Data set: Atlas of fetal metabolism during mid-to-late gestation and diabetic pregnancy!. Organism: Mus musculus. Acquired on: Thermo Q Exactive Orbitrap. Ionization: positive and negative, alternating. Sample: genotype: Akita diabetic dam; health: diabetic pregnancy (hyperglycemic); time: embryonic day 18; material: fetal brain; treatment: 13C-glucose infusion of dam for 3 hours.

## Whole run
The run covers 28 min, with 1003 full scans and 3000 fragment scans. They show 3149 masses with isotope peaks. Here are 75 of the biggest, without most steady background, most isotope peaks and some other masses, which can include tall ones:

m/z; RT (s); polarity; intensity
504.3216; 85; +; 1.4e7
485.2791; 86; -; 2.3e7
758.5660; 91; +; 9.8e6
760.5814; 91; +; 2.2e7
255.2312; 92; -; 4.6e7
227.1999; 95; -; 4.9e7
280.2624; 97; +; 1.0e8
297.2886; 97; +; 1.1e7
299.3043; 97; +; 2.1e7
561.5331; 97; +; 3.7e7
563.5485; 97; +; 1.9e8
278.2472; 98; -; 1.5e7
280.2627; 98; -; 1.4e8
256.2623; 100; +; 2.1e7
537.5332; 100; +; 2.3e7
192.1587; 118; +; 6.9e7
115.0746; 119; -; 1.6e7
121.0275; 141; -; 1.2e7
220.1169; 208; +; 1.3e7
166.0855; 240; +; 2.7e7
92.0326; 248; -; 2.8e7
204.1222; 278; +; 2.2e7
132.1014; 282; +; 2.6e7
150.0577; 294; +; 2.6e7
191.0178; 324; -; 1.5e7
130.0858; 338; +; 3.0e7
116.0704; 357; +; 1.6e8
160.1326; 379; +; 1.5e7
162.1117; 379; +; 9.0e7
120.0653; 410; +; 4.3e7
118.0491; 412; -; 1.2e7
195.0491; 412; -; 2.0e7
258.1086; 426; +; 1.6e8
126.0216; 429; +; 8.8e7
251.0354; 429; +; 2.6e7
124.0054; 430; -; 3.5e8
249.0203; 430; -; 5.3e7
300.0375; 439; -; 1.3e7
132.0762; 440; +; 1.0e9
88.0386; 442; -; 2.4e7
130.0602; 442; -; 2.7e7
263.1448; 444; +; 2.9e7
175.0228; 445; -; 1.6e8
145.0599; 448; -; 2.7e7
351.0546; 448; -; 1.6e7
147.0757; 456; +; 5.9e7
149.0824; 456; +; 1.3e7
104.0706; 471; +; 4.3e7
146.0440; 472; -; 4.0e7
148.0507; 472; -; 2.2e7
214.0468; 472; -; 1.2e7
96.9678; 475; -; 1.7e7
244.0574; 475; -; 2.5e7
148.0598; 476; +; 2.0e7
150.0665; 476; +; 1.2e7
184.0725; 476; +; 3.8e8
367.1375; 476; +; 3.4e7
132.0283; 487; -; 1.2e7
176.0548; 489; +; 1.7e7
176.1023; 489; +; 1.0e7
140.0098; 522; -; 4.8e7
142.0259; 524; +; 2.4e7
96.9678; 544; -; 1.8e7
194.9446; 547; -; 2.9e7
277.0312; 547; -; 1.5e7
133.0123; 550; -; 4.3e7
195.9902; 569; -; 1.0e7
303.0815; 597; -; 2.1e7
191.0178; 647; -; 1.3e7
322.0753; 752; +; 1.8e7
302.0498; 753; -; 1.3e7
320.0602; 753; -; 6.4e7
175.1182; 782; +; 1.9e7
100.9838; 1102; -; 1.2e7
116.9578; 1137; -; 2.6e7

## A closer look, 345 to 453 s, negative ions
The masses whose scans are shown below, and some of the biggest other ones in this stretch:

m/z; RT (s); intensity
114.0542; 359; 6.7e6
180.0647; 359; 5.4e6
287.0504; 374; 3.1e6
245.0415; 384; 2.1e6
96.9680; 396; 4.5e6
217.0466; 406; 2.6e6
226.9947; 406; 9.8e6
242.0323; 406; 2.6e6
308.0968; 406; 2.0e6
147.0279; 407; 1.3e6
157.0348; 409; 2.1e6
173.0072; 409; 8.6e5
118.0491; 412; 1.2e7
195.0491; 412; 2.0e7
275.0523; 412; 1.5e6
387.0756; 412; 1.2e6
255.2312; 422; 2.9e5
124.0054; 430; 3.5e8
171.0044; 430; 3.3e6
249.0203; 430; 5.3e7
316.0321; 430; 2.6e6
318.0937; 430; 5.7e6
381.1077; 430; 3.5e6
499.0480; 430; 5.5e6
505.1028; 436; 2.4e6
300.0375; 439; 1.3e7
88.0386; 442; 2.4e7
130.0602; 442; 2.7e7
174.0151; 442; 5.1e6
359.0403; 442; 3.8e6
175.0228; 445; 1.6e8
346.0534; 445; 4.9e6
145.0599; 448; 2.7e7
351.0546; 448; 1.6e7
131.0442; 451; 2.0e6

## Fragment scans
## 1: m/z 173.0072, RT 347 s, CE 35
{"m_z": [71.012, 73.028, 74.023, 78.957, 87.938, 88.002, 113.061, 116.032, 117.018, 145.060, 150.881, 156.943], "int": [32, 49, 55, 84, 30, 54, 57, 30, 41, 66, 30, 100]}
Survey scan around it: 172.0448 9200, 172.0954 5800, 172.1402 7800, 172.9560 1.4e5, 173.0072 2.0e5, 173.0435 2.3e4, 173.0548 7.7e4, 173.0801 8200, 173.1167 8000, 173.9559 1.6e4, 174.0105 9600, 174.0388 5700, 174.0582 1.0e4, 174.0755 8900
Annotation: The ion is C6H5O6-. This scan alone may not settle the call. Much of the strong signal is not assigned to this ion. The spectrum may be mixed.

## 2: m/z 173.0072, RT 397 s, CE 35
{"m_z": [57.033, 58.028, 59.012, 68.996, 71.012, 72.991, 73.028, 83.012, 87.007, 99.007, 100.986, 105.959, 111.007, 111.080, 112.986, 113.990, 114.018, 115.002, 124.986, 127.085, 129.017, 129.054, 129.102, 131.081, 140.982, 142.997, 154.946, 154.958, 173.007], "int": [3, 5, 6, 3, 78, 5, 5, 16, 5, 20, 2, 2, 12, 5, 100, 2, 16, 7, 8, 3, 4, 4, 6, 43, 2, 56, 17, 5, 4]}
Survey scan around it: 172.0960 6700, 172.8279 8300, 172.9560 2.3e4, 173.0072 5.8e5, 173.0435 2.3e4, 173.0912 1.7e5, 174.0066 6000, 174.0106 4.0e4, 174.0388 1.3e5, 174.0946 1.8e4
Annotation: The ion is C6H5O6-. This scan alone may not settle the call. Much of the strong signal is not assigned to this ion.

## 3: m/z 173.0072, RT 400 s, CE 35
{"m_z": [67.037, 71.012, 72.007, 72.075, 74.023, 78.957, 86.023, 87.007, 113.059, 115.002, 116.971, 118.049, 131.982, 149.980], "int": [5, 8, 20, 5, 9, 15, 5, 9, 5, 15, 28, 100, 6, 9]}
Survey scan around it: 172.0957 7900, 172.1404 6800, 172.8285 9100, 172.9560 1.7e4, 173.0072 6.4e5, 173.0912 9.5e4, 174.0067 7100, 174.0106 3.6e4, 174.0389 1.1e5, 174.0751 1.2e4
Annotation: The ion is C6H5O6-. This scan alone may not settle the call. Much of the strong signal is not assigned to this ion.

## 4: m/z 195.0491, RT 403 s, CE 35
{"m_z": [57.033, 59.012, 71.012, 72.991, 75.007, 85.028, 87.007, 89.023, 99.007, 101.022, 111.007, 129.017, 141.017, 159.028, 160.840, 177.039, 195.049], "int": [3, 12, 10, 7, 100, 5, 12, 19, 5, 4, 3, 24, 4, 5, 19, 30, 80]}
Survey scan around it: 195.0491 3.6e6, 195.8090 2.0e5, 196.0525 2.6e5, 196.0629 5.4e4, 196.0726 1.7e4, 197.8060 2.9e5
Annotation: The ion is C6H11O7-. This scan alone may not settle the call. Much of the strong signal is not assigned to this ion.

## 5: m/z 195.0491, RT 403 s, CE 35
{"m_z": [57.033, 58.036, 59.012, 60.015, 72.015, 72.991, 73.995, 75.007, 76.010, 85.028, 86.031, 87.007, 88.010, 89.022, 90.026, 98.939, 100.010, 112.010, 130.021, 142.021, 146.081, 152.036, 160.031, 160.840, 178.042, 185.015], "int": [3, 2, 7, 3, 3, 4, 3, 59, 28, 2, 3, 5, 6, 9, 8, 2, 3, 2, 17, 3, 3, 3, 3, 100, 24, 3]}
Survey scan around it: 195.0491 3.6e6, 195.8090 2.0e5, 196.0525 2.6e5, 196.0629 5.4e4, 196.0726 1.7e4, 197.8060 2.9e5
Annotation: The ion is C6H11O7-. Much of the strong signal is not assigned to this ion.

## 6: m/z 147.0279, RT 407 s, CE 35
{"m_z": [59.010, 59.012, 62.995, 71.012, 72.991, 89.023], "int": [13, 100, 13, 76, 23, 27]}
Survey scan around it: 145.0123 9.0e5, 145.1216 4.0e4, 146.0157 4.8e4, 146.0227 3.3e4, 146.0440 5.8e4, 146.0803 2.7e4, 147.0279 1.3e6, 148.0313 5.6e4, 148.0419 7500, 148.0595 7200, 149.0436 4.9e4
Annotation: Ion formula probably C5H7O5-. This scan alone may not settle the call. Much of the strong signal is not assigned to this ion.

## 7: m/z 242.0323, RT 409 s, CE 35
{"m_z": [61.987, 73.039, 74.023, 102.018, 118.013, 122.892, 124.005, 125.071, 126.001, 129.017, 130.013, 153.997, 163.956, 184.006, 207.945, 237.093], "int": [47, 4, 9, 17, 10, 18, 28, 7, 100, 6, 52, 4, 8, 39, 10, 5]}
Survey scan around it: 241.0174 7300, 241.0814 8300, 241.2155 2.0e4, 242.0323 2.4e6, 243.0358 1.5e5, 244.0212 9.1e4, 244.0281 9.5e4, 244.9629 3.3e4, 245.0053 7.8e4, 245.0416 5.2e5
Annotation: Ion formula probably C6H12NO7S-. This scan alone may not settle the call.
Assigned peaks:
126.001 C5H4NOS-

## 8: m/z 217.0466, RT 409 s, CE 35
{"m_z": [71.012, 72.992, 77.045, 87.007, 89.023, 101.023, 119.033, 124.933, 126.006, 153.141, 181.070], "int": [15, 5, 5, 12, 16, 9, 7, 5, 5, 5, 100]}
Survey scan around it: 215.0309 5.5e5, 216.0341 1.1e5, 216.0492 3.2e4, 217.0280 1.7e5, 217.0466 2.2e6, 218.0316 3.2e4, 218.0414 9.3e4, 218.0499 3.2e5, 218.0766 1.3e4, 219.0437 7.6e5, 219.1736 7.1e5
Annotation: Ion formula probably C6H14ClO6-. This scan alone may not settle the call. Much of the strong signal is not assigned to this ion.

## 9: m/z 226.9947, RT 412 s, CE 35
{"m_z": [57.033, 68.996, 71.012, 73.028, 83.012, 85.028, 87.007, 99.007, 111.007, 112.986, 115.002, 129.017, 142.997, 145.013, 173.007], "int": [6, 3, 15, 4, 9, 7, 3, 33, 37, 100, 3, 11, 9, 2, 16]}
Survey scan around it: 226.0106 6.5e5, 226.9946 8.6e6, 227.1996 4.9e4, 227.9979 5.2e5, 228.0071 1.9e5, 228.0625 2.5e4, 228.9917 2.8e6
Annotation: Ion formula probably C6H8ClO7-. This ion alone may not settle the call. Much of the strong signal is not assigned to this ion.

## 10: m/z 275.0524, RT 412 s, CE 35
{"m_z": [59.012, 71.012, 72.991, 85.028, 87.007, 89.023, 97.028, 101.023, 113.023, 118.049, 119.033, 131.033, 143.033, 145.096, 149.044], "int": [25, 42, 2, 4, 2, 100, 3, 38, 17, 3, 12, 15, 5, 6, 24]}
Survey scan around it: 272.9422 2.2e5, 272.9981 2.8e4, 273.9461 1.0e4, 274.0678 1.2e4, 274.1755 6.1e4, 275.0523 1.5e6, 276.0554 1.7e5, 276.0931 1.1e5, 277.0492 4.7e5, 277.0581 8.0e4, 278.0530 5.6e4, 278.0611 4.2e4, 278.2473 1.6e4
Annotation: Ion formula probably C8H16ClO8-. Much of the strong signal is not assigned to this ion.

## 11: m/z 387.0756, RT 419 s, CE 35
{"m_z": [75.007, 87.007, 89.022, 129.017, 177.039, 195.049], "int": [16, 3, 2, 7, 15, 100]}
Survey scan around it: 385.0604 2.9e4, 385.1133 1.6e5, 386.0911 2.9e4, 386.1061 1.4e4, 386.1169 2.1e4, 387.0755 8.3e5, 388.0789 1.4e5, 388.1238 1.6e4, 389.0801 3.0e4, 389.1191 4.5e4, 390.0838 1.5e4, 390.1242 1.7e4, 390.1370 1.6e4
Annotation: C12H19O14-; most likely C12H20O14 as [M-H]-. No structure assigned.
Assigned peaks:
195.049 C6H11O7-
Chance of each structure for C12H20O14 [M-H]-:
O=C(OC(C(=O)O)C(O)C(O)C(O)C(=O)O)C(O)C(O)C(O)C(O)CO: 0.46
O=C(O)C(O)C(O)C(O)C(O)C(=O)OC(C(=O)O)C(O)C(O)C(O)CO: 0.04
O=C(O)C(O)C(O)C(O)C(O)COC(=O)C(O)C(O)C(O)C(O)C(=O)O (in silico): 0.03
not listed: 0.47

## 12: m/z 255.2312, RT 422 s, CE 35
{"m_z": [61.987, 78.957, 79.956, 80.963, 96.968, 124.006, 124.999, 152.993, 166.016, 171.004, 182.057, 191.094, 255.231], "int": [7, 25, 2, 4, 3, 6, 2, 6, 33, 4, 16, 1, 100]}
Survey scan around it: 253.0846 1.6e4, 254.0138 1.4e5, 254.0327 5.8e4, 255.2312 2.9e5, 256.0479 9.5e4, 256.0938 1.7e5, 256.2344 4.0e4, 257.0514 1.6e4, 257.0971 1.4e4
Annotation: The ion is C16H31O2-. This scan alone may not settle the call.

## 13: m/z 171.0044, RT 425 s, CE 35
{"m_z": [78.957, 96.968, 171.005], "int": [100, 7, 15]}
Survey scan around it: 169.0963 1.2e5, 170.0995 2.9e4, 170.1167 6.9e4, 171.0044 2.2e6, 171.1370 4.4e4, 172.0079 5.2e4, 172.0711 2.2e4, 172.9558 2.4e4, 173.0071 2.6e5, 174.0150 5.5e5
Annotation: C3H8O6P-; most likely C3H9O6P as [M-H]-. No structure assigned. Much of the strong signal is not assigned to this ion.

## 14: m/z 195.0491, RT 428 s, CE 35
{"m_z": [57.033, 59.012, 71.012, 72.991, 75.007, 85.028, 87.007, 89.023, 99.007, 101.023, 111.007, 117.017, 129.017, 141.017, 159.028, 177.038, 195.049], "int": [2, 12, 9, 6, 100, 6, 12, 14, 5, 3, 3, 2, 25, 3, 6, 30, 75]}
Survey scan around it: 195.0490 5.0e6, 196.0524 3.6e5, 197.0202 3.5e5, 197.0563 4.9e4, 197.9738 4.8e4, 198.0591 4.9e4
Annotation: Ion formula probably C6H11O7-. This scan alone may not settle the call. Much of the strong signal is not assigned to this ion.

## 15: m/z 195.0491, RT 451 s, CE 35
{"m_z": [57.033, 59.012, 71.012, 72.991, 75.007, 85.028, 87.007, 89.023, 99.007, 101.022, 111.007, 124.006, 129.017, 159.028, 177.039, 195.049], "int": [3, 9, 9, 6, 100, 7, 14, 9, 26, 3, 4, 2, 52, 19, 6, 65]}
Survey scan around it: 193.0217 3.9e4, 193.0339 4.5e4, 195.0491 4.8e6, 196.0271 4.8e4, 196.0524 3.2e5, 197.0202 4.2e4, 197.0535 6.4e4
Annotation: The ion is C6H11O7-. This scan alone may not settle the call. Much of the strong signal is not assigned to this ion.

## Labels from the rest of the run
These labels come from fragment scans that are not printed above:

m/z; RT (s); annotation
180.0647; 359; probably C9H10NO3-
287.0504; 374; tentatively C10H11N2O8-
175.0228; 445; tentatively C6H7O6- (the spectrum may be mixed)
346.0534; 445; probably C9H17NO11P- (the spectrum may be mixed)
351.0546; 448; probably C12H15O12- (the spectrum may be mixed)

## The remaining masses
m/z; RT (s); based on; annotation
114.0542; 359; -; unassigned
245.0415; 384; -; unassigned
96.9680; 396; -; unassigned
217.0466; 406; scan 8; tentatively C6H14ClO6- (the spectrum may be mixed)
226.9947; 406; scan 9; tentatively C6H8ClO7- (the spectrum may be mixed)
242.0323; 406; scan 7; tentatively C6H12NO7S-
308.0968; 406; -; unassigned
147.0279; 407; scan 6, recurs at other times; tentatively C5H7O5- (the spectrum may be mixed) (perhaps background, or a peak's tail)
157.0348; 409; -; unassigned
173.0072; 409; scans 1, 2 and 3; probably C6H5O6- (the spectrum may be mixed)
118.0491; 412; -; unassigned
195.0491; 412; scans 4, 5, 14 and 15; probably C6H11O7- (the spectrum may be mixed)
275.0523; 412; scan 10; tentatively C8H16ClO8- (the spectrum may be mixed)
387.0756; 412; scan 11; probably C12H20O14 [M-H]-
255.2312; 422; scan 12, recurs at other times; probably C16H31O2- (perhaps background, or a peak's tail)
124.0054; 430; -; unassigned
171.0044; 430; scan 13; probably C3H9O6P [M-H]- (the spectrum may be mixed)
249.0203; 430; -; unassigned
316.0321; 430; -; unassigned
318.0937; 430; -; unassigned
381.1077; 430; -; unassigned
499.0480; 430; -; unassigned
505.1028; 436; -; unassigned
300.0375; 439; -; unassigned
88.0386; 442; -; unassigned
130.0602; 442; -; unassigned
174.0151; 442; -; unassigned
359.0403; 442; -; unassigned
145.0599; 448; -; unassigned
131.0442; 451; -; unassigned